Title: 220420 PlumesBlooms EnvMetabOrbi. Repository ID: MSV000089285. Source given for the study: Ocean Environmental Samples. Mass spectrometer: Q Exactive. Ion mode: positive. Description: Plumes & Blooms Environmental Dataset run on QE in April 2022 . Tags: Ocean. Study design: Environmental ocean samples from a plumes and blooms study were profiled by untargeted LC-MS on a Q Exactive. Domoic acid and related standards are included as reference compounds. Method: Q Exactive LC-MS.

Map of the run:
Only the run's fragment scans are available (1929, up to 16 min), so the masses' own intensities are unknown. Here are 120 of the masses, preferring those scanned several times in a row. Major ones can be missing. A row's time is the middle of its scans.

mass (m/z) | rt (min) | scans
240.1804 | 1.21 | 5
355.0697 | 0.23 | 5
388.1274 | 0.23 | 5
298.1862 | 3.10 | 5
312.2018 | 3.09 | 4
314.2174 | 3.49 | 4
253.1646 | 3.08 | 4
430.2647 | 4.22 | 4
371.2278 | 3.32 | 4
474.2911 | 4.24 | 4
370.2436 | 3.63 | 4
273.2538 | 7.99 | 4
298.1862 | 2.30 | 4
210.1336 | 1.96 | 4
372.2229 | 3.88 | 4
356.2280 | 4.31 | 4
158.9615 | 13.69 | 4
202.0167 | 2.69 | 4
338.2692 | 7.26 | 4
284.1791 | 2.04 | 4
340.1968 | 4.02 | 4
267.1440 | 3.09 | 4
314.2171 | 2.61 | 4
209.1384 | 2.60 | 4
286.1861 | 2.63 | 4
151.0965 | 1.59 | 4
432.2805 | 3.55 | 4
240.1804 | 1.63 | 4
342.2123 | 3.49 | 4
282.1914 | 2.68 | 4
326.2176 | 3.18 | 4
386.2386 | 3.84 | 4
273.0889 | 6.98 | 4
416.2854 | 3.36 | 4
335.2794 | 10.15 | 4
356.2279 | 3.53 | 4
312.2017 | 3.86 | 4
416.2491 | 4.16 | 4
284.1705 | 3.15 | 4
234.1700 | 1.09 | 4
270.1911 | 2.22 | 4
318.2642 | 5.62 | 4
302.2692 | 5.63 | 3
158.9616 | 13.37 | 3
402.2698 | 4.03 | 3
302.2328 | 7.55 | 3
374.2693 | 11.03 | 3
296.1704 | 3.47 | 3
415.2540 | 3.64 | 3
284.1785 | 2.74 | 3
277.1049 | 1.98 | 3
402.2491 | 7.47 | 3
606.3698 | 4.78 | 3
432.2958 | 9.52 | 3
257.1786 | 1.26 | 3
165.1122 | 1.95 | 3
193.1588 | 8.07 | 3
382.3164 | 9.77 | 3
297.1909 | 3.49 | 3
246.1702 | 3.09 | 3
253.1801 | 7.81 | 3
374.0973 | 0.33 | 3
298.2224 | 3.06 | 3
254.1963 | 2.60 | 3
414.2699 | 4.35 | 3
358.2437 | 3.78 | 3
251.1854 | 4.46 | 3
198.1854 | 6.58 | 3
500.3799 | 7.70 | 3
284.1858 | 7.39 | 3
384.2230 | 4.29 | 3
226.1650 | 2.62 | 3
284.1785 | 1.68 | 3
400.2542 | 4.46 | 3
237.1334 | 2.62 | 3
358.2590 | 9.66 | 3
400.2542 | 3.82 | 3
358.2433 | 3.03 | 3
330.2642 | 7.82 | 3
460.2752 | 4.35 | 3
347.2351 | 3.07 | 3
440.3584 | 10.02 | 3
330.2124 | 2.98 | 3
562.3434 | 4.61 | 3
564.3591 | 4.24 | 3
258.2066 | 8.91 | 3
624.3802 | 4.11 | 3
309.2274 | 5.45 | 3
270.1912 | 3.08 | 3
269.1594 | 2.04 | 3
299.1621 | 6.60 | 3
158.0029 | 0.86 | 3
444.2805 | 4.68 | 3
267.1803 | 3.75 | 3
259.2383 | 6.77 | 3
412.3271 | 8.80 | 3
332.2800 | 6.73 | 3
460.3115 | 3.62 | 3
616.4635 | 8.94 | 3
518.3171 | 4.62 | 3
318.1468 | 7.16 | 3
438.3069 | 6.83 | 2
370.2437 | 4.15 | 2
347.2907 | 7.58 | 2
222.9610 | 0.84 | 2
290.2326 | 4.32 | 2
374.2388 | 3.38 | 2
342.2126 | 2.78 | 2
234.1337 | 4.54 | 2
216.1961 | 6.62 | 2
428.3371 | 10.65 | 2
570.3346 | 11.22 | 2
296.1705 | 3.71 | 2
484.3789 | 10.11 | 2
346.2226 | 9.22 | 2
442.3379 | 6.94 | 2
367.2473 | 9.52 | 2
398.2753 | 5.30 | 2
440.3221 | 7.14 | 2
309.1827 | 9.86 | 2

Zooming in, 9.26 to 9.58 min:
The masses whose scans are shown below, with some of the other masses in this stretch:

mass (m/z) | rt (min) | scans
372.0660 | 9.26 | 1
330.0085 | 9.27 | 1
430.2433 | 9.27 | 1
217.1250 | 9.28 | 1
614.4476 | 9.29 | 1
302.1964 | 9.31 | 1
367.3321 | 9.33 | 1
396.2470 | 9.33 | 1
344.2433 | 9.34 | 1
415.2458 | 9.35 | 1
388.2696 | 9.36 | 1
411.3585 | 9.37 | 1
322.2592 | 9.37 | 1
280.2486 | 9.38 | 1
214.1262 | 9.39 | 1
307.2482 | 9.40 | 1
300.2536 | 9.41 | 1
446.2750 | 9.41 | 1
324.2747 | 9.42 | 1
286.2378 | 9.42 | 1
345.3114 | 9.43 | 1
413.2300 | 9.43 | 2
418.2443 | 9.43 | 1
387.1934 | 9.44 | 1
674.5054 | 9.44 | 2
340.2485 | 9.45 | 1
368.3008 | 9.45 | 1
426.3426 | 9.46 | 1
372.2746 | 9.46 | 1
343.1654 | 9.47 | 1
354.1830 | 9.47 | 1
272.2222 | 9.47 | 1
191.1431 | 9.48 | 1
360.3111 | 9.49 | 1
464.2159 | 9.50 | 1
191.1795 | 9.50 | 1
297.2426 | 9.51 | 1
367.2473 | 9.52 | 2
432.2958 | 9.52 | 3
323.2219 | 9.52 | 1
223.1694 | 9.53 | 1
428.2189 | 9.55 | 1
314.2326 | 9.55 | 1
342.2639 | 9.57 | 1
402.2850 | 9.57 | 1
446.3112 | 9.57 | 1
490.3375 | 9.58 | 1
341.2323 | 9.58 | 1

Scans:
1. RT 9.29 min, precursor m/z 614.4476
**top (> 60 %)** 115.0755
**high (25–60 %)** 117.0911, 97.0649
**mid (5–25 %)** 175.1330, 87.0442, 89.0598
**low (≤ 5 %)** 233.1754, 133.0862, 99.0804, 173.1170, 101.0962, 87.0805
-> Likely formula C30H60O11 ([M+NH4]+, ion C30H64NO11+). (p = 0.95). Likely class: Organooxygen compounds.
Possible structures for C30H60O11 [M+NH4]+ (probability):
  CC(O)COC(C)COC(C)COC(C)COC(C)COC(C)COC(C)COC(C)COC(C)COCC1CO1 (in silico) 14%
  CC(CO)OCC(C)OCC(C)OCC(C)OCC(C)OCC(C)OCC(C)OCC(C)OCC(C)OCC1CO1 (in silico) 3%
  none of these 83%
Peak assignments:
  87.0442 = C4H7O2+
  89.0598 = C4H9O2+
  97.0649 = C6H9O+
  115.0755 = C6H11O2+
  117.0911 = C6H13O2+
  175.1330 = C9H19O3+
  233.1754 = C12H25O4+

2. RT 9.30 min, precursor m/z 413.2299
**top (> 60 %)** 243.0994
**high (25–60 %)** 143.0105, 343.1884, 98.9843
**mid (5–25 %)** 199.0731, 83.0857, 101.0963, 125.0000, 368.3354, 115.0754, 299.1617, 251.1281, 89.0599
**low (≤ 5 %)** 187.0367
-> Likely formula C18H37O8P ([M+H]+, ion C18H38O8P+). (p = 0.91). Likely class: Organic phosphoric acids and derivatives.
Peak assignments:
  83.0857 = C6H11+
  89.0599 = C4H9O2+
  98.9843 = H4O4P+
  101.0963 = C6H13O+
  115.0754 = C6H11O2+
  125.0000 = C2H6O4P+
  143.0105 = C2H8O5P+
  187.0367 = C4H12O6P+
  199.0731 = C6H16O5P+
  243.0994 = C8H20O6P+
  299.1617 = C12H28O6P+
  343.1884 = C14H32O7P+

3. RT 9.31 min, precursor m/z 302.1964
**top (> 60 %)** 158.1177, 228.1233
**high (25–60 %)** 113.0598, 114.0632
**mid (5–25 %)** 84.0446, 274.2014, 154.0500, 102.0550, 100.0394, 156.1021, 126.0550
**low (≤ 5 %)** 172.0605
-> Likely formula C15H27NO5 ([M+H]+, ion C15H28NO5+). (p = 0.86).
Peak assignments:
  84.0446 = C4H6NO+
  100.0394 = C4H6NO2+
  102.0550 = C4H8NO2+
  113.0598 = C6H9O2+
  126.0550 = C6H8NO2+
  154.0500 = C7H8NO3+
  156.1021 = C8H14NO2+
  158.1177 = C8H16NO2+
  228.1233 = C11H18NO4+
  274.2014 = C14H28NO4+

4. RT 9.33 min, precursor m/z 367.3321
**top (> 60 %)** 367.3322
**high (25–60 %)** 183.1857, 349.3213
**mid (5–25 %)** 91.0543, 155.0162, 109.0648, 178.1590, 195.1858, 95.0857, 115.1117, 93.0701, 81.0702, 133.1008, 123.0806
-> Ion formula probably C22H43N2O2+. (p = 0.59).
Peak assignments:
  81.0702 = C6H9+
  91.0543 = C7H7+
  93.0701 = C7H9+
  95.0857 = C7H11+
  109.0648 = C7H9O+
  115.1117 = C7H15O+
  123.0806 = C8H11O+
  178.1590 = C12H20N+
  183.1857 = C11H23N2+
  195.1858 = C12H23N2+
  349.3213 = C22H41N2O+
  367.3322 = C22H43N2O2+ (precursor)

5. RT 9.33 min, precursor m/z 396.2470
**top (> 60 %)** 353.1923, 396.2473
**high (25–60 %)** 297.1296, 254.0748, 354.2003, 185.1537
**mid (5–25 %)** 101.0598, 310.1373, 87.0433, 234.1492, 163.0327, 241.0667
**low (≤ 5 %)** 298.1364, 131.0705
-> Ion formula probably C24H34N3S+. (p = 0.65).
Peak assignments:
  163.0327 = C8H7N2S+
  254.0748 = C14H12N3S+
  297.1296 = C17H19N3S+•
  310.1373 = C18H20N3S+
  353.1923 = C21H27N3S+•
  354.2003 = C21H28N3S+
  396.2473 = C24H34N3S+ (precursor)

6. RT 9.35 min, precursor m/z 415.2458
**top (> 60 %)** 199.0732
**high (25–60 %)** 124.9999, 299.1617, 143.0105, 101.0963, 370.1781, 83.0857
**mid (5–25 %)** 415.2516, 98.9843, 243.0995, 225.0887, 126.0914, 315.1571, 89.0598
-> [M+H]+ of C18H39O8P; probably bis(2-butoxyethyl) 2-(3-hydroxybutoxy)ethyl phosphate, CCCCOCCOP(=O)(OCCOCCCC)OCCOCCC(C)O or a near isomer. (p = 0.86). Likely class: Organic phosphoric acids and derivatives.
Possible structures for C18H39O8P [M+H]+ (probability):
  bis(2-butoxyethyl) 2-(3-hydroxybutoxy)ethyl phosphate, CCCCOCCOP(=O)(OCCOCCCC)OCCOCCC(C)O 11%
  bis(2-butoxyethyl) 2-(4-hydroxybutoxy)ethyl phosphate, CCCCOCCOP(=O)(OCCOCCCC)OCCOCCCCO 10%
  bis(2-butoxyethyl) 2-(2-hydroxybutoxy)ethyl phosphate, CCCCOCCOP(=O)(OCCOCCCC)OCCOCC(O)CC (in silico) 5%
  bis(2-butoxyethyl) 2-(1-hydroxybutoxy)ethyl phosphate, CCCCOCCOP(=O)(OCCOCCCC)OCCOC(O)CCC 3%
  none of these 71%
Peak assignments:
  83.0857 = C6H11+
  89.0598 = C4H9O2+
  98.9843 = H4O4P+
  101.0963 = C6H13O+
  124.9999 = C2H6O4P+
  143.0105 = C2H8O5P+
  199.0732 = C6H16O5P+
  225.0887 = C8H18O5P+
  243.0995 = C8H20O6P+
  299.1617 = C12H28O6P+
  315.1571 = C12H28O7P+

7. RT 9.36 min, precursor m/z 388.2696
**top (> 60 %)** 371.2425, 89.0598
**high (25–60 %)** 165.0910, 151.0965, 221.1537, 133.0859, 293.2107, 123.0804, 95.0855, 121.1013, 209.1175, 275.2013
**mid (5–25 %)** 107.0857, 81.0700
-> Ion formula probably C20H38NO6+. (p = 0.79).
Peak assignments:
  81.0700 = C6H9+
  89.0598 = C4H9O2+
  95.0855 = C7H11+
  107.0857 = C8H11+
  121.1013 = C9H13+
  123.0804 = C8H11O+
  151.0965 = C6H15O4+
  165.0910 = C10H13O2+
  209.1175 = C12H17O3+
  275.2013 = C18H27O2+
  293.2107 = C18H29O3+
  371.2425 = C20H35O6+

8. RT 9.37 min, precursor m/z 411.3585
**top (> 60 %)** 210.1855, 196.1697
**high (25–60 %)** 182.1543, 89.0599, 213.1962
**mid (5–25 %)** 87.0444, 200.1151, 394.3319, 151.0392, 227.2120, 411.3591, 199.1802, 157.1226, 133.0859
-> Ion formula probably C24H47N2O3+. (p = 0.84).
Peak assignments:
  87.0444 = C4H7O2+
  151.0392 = C8H7O3+
  157.1226 = C9H17O2+
  182.1543 = C11H20NO+
  196.1697 = C12H22NO+
  199.1802 = C11H23N2O+
  210.1855 = C13H24NO+
  213.1962 = C12H25N2O+
  227.2120 = C13H27N2O+
  394.3319 = C24H44NO3+
  411.3591 = C24H47N2O3+ (precursor)

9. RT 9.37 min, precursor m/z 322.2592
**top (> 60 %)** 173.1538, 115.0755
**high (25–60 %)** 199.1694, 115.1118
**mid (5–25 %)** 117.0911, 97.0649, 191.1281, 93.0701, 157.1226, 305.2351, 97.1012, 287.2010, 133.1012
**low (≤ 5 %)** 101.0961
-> Likely formula C16H32O5 ([M+NH4]+, ion C16H36NO5+). (p = 0.88).
Peak assignments:
  93.0701 = C7H9+
  97.0649 = C6H9O+
  97.1012 = C7H13+
  101.0961 = C6H13O+
  115.0755 = C6H11O2+
  115.1118 = C7H15O+
  117.0911 = C6H13O2+
  157.1226 = C9H17O2+
  173.1538 = C10H21O2+
  191.1281 = C9H19O4+

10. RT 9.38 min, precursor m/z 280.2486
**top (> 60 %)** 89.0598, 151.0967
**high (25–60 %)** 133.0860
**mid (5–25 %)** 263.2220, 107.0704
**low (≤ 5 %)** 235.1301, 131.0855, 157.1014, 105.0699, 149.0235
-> Likely formula C14H30O4 ([M+NH4]+, ion C14H34NO4+). (p = 0.98). Likely class: Organooxygen compounds.
Possible structures for C14H30O4 [M+NH4]+ (probability):
  2-[2-(2-octoxyethoxy)ethoxy]ethanol, CCCCCCCCOCCOCCOCCO 43%
  none of these 57%
Peak assignments:
  107.0704 = C4H11O3+
  151.0967 = C6H15O4+
  263.2220 = C14H31O4+

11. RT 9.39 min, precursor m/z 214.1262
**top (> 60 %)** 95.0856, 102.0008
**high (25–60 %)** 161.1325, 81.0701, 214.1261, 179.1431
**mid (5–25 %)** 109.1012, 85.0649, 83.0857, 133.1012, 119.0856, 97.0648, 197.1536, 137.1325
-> Likely formula C11H19NOS ([M+H]+, ion C11H20NOS+). (p = 0.78).
Peak assignments:
  81.0701 = C6H9+
  83.0857 = C6H11+
  85.0649 = C5H9O+
  95.0856 = C7H11+
  97.0648 = C6H9O+
  102.0008 = C3H4NOS+
  109.1012 = C8H13+
  119.0856 = C9H11+
  137.1325 = C10H17+
  214.1261 = C11H20NOS+ (precursor)

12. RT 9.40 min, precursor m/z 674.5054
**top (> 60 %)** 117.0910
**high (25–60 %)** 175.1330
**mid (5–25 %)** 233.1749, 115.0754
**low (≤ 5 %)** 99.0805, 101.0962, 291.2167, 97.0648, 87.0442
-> Likely PPG (11), CC(O)COC(C)COC(C)COC(C)COC(C)COC(C)COC(C)COC(C)COC(C)COC(C)COC(C)CO (C33H68O12, [M+NH4]+). (p = 0.71). Likely class: Organooxygen compounds.
Possible structures for C33H68O12 [M+NH4]+ (probability):
  PPG (11), CC(O)COC(C)COC(C)COC(C)COC(C)COC(C)COC(C)COC(C)COC(C)COC(C)COC(C)CO 71%
  none of these 29%
Peak assignments:
  99.0805 = C6H11O+
  101.0962 = C6H13O+
  115.0754 = C6H11O2+
  117.0910 = C6H13O2+
  175.1330 = C9H19O3+
  233.1749 = C12H25O4+

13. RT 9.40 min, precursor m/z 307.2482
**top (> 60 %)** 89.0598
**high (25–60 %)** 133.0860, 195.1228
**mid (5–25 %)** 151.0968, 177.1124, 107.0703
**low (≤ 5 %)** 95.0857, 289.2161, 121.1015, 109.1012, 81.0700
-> Likely formula C16H34O5 ([M+H]+, ion C16H35O5+). (p = 0.98). Likely class: Organooxygen compounds.
Possible structures for C16H34O5 [M+H]+ (probability):
  CCCCCCCCOCCOCCOCCOCCO 28%
  none of these 72%
Peak assignments:
  89.0598 = C4H9O2+
  107.0703 = C4H11O3+
  151.0968 = C6H15O4+
  177.1124 = C8H17O4+
  195.1228 = C8H19O5+

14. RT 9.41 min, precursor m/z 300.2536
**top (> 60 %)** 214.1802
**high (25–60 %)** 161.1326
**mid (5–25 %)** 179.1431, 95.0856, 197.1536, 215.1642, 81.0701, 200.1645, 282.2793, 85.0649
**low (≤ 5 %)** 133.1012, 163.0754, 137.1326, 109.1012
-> Ranked ion formulas (unconfirmed): C17H34NO3+ 0.80. The first would be C17H33NO3 as [M+H]+. Under C17H34NO3+: fragment formulas: 215.1642 C12H23O3+, 214.1802 C12H24NO2+, 200.1645 C11H22NO2+, 197.1536 C12H21O2+, 161.1326 C12H17+, 137.1326 C10H17+, 109.1012 C8H13+, 95.0856 C7H11+, 85.0649 C5H9O+, 81.0701 C6H9+.

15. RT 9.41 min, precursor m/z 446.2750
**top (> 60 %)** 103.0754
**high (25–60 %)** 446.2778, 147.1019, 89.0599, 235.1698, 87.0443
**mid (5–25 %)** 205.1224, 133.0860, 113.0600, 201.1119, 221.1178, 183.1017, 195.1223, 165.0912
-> Ion formula probably C22H40NO8+. (p = 0.57).
Peak assignments:
  87.0443 = C4H7O2+
  89.0599 = C4H9O2+
  103.0754 = C5H11O2+
  113.0600 = C6H9O2+
  147.1019 = C7H15O3+
  165.0912 = C10H13O2+
  183.1017 = C10H15O3+
  195.1223 = C8H19O5+
  201.1119 = C10H17O4+
  205.1224 = C13H17O2+
  221.1178 = C13H17O3+
  235.1698 = C15H23O2+
  446.2778 = C22H40NO8+ (precursor)

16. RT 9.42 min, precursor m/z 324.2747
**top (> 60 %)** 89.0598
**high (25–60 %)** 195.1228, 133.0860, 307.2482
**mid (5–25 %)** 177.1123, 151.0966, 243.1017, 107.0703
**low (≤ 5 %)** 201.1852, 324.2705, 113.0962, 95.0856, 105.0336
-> Appears at about the same time as scan 13, and the two masses fit one molecule, C16H34O5, as [M+H]+ there and [M+NH4]+ here. Likely CCCCCCCCOCCOCCOCCOCCO (C16H34O5, [M+NH4]+). (p = 0.72). Likely class: Organooxygen compounds.
Possible structures for C16H34O5 [M+NH4]+ (probability):
  CCCCCCCCOCCOCCOCCOCCO 72%
  none of these 28%
Peak assignments:
  89.0598 = C4H9O2+ (piece *CCOCCO)
  107.0703 = C4H11O3+ (piece *OCCOCCO)
  151.0966 = C6H15O4+ (piece *OCCOCCOCCO)
  177.1123 = C8H17O4+ (piece *CCOCCOCCOCCO)
  195.1228 = C8H19O5+ (piece *OCCOCCOCCOCCO)
  307.2482 = C16H35O5+

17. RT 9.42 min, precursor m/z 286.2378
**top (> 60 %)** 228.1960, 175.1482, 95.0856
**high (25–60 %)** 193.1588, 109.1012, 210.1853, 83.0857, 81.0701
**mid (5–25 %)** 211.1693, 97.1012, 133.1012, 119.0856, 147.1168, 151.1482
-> Composition C16H32NO3+; not identified further. (p = 0.99).
Peak assignments:
  81.0701 = C6H9+
  83.0857 = C6H11+
  95.0856 = C7H11+
  97.1012 = C7H13+
  109.1012 = C8H13+
  119.0856 = C9H11+
  147.1168 = C11H15+
  151.1482 = C11H19+
  175.1482 = C13H19+
  193.1588 = C13H21O+
  210.1853 = C13H24NO+
  211.1693 = C13H23O2+
  228.1960 = C13H26NO2+

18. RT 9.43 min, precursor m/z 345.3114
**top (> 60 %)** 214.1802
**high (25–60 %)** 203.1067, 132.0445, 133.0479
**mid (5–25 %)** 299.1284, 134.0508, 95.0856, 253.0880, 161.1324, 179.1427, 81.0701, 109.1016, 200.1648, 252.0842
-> Fragments with one fitting formula: 109.1016 C8H13+, 95.0856 C7H11+, 81.0701 C6H9+.

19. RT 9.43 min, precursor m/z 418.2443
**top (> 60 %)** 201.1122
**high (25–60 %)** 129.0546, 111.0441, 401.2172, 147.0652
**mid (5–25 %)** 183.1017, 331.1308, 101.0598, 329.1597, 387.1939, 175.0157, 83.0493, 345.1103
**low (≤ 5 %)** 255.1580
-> Composition C20H36NO8+; not identified further. (p = 1.00).
Peak assignments:
  83.0493 = C5H7O+
  101.0598 = C5H9O2+
  111.0441 = C6H7O2+
  129.0546 = C6H9O3+
  147.0652 = C6H11O4+
  183.1017 = C10H15O3+
  201.1122 = C10H17O4+
  329.1597 = C16H25O7+
  401.2172 = C20H33O8+

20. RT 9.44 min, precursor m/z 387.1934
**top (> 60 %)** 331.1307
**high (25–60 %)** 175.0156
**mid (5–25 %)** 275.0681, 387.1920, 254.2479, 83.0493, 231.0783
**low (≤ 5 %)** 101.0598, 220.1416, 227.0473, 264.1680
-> Likely formula C21H26N2O5 ([M+H]+, ion C21H27N2O5+).

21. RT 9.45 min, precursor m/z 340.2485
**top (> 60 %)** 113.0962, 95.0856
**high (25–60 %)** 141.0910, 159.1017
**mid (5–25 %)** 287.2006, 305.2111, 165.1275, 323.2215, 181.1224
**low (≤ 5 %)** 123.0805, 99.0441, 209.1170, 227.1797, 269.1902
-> Likely formula C19H30O4 ([M+NH4]+, ion C19H34NO4+). (p = 0.99).
Peak assignments:
  95.0856 = C7H11+
  113.0962 = C7H13O+
  123.0805 = C8H11O+
  141.0910 = C8H13O2+
  159.1017 = C8H15O3+
  165.1275 = C11H17O+
  181.1224 = C11H17O2+
  287.2006 = C19H27O2+
  305.2111 = C19H29O3+
  323.2215 = C19H31O4+

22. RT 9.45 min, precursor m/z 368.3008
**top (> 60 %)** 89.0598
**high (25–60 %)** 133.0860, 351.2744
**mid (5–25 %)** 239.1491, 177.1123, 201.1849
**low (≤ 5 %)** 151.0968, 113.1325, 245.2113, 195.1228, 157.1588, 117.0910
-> Likely formula C18H38O6 ([M+NH4]+, ion C18H42NO6+). (p = 0.96). Likely class: Organooxygen compounds.
Possible structures for C18H38O6 [M+NH4]+ (probability):
  3,6,9,12,15-Pentaoxatricosan-1-ol, CCCCCCCCOCCOCCOCCOCCOCCO 29%
  CCC(C)CCCCOCCOCCOCCOCCOCCO 11%
  none of these 60%
Peak assignments:
  89.0598 = C4H9O2+
  151.0968 = C6H15O4+
  177.1123 = C8H17O4+
  201.1849 = C12H25O2+
  239.1491 = C10H23O6+
  351.2744 = C18H39O6+

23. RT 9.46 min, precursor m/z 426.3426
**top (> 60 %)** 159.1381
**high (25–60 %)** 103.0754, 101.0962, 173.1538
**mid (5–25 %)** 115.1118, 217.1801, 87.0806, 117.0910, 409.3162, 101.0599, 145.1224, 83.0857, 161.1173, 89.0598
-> Likely formula C21H44O7 ([M+NH4]+, ion C21H48NO7+). (p = 0.77). Likely class: Organooxygen compounds.
Peak assignments:
  83.0857 = C6H11+
  87.0806 = C5H11O+
  89.0598 = C4H9O2+
  101.0599 = C5H9O2+
  101.0962 = C6H13O+
  103.0754 = C5H11O2+
  115.1118 = C7H15O+
  117.0910 = C6H13O2+
  145.1224 = C8H17O2+
  159.1381 = C9H19O2+
  161.1173 = C8H17O3+
  173.1538 = C10H21O2+
  217.1801 = C12H25O3+
  409.3162 = C21H45O7+

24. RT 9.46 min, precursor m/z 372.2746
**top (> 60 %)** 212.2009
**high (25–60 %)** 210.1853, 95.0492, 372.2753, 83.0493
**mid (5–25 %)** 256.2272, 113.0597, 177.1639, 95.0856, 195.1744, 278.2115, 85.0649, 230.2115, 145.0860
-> Composition C20H38NO5+; not identified further. (p = 0.94).
Peak assignments:
  83.0493 = C5H7O+
  85.0649 = C5H9O+
  95.0492 = C6H7O+
  95.0856 = C7H11+
  113.0597 = C6H9O2+
  145.0860 = C7H13O3+
  177.1639 = C13H21+
  195.1744 = C13H23O+
  210.1853 = C13H24NO+
  212.2009 = C13H26NO+
  230.2115 = C13H28NO2+
  256.2272 = C15H30NO2+
  278.2115 = C17H28NO2+
  372.2753 = C20H38NO5+ (precursor)

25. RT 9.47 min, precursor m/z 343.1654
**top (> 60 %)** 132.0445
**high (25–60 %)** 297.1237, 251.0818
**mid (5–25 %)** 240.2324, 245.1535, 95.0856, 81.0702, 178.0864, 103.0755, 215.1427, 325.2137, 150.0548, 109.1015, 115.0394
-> [M+H]+ of C19H22N2O4; a weak lead is CCOC(=O)Nc1ccccc1Cc1ccccc1NC(=O)OCC or something close to it. (p = 0.50). Likely class: Benzene and substituted derivatives.
Possible structures for C19H22N2O4 [M+H]+ (probability):
  CCOC(=O)Nc1ccccc1Cc1ccccc1NC(=O)OCC 17%
  CCOC(=O)Nc1ccc(Cc2ccc(NC(=O)OCC)cc2)cc1 9%
  none of these 74%
Peak assignments:
  81.0702 = C6H9+
  95.0856 = C7H11+
  103.0755 = C5H11O2+
  109.1015 = C8H13+
  115.0394 = C5H7O3+
  132.0445 = C8H6NO+
  150.0548 = C8H8NO2+
  178.0864 = C10H12NO2+
  215.1427 = C15H19O+
  245.1535 = C16H21O2+
  297.1237 = C17H17N2O3+

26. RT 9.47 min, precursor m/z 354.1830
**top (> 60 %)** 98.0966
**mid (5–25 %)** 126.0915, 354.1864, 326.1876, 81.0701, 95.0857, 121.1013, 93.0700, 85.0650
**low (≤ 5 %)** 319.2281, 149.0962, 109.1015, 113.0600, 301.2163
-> Losses from the precursor: CO to 326.1876. Fragments with one fitting formula: 126.0915 C7H12NO+, 121.1013 C9H13+, 98.0966 C6H12N+, 95.0857 C7H11+, 93.0700 C7H9+, 85.0650 C5H9O+, 81.0701 C6H9+. Ranked ion formulas (unconfirmed): C18H29NO4P+ 0.14.

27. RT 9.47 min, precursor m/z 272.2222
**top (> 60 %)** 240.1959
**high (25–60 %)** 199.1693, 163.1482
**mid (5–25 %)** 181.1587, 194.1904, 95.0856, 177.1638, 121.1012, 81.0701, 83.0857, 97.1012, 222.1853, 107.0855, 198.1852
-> Composition C15H30NO3+; not identified further. (p = 1.00).
Peak assignments:
  81.0701 = C6H9+
  83.0857 = C6H11+
  95.0856 = C7H11+
  97.1012 = C7H13+
  107.0855 = C8H11+
  121.1012 = C9H13+
  163.1482 = C12H19+
  177.1638 = C13H21+
  181.1587 = C12H21O+
  194.1904 = C13H24N+
  198.1852 = C12H24NO+
  199.1693 = C12H23O2+
  222.1853 = C14H24NO+
  240.1959 = C14H26NO2+

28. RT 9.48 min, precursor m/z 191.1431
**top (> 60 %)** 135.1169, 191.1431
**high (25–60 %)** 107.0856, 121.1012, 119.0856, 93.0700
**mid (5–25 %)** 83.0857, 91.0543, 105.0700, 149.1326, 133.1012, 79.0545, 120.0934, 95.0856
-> Composition C13H19O+; not identified further. (p = 1.00).
Peak assignments:
  79.0545 = C6H7+
  83.0857 = C6H11+
  91.0543 = C7H7+
  93.0700 = C7H9+
  95.0856 = C7H11+
  105.0700 = C8H9+
  107.0856 = C8H11+
  119.0856 = C9H11+
  121.1012 = C9H13+
  135.1169 = C10H15+
  149.1326 = C11H17+
  191.1431 = C13H19O+ (precursor)

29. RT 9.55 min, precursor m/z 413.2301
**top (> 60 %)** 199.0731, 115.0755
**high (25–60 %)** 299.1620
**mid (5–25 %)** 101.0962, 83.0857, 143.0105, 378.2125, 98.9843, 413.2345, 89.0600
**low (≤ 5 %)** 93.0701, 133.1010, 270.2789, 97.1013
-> Likely formula C18H37O8P ([M+H]+, ion C18H38O8P+). (p = 0.84). Likely class: Organic phosphoric acids and derivatives.
Peak assignments:
  83.0857 = C6H11+
  89.0600 = C4H9O2+
  93.0701 = C7H9+
  98.9843 = H4O4P+
  101.0962 = C6H13O+
  115.0755 = C6H11O2+
  143.0105 = C2H8O5P+
  199.0731 = C6H16O5P+
  299.1620 = C12H28O6P+
  413.2345 = C18H38O8P+ (precursor)

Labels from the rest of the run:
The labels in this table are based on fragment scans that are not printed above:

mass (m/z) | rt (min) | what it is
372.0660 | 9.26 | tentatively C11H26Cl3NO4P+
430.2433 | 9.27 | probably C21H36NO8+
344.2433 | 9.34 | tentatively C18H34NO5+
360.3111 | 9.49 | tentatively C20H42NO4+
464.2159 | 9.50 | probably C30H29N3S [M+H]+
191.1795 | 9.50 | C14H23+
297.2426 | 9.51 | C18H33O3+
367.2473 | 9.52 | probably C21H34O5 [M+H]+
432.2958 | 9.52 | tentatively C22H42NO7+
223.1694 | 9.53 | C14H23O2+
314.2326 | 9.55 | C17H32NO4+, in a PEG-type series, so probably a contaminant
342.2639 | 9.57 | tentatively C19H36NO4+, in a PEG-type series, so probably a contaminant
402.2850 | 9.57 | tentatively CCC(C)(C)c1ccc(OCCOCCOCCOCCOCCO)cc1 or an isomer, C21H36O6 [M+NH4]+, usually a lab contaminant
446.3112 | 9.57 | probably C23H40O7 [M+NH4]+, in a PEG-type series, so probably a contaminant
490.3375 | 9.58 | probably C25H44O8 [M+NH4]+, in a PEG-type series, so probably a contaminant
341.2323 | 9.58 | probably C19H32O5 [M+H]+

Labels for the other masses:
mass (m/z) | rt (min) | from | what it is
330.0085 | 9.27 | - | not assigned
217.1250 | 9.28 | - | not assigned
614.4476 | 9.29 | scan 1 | probably C30H60O11 [M+NH4]+
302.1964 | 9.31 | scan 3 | probably C15H27NO5 [M+H]+
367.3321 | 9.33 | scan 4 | tentatively C22H43N2O2+
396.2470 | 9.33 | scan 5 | tentatively C24H34N3S+
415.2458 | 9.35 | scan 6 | likely bis(2-butoxyethyl) 2-(3-hydroxybutoxy)ethyl phosphate or an isomer, C18H39O8P [M+H]+, usually a lab contaminant
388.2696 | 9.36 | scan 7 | tentatively C20H38NO6+
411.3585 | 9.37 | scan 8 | tentatively C24H47N2O3+
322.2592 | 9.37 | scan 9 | probably C16H32O5 [M+NH4]+
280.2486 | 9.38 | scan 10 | probably C14H30O4 [M+NH4]+
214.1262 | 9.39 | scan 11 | probably C11H19NOS [M+H]+
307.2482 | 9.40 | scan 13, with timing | probably [M+H]+ of the molecule that gives 324.2747 (likely CCCCCCCCOCCOCCOCCOCCO), usually a lab contaminant
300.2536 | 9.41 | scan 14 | not assigned
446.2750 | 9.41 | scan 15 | tentatively C22H40NO8+
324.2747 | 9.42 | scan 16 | likely CCCCCCCCOCCOCCOCCOCCO, C16H34O5 [M+NH4]+, usually a lab contaminant
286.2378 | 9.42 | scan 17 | C16H32NO3+
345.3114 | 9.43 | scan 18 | not assigned
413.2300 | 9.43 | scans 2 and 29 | probably C18H37O8P [M+H]+
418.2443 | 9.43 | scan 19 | C20H36NO8+
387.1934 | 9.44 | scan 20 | probably C21H26N2O5 [M+H]+
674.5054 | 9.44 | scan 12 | likely PPG (11), C33H68O12 [M+NH4]+, usually a lab contaminant
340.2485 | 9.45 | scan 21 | probably C19H30O4 [M+NH4]+
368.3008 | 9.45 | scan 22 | probably C18H38O6 [M+NH4]+
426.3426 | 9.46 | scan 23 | probably C21H44O7 [M+NH4]+, in a PEG-type series, so probably a contaminant
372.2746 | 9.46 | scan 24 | C20H38NO5+
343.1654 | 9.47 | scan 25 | tentatively CCOC(=O)Nc1ccccc1Cc1ccccc1NC(=O)OCC or an isomer, C19H22N2O4 [M+H]+, usually a lab contaminant
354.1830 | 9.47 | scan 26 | not assigned
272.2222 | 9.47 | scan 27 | C15H30NO3+
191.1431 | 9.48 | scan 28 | C13H19O+
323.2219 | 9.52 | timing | probably [M+H]+ of the molecule that gives 340.2485 (C19H30O4)
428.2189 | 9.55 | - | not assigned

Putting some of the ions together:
- At 9.42 min, 2 masses probably come from one molecule, likely CCCCCCCCOCCOCCOCCOCCO (C16H34O5), usually a lab contaminant: 324.2747 [M+NH4]+ and 307.2482 [M+H]+.
- At 9.45 min, 2 masses probably come from one molecule, C19H30O4: 340.2485 [M+NH4]+ and 323.2219 [M+H]+.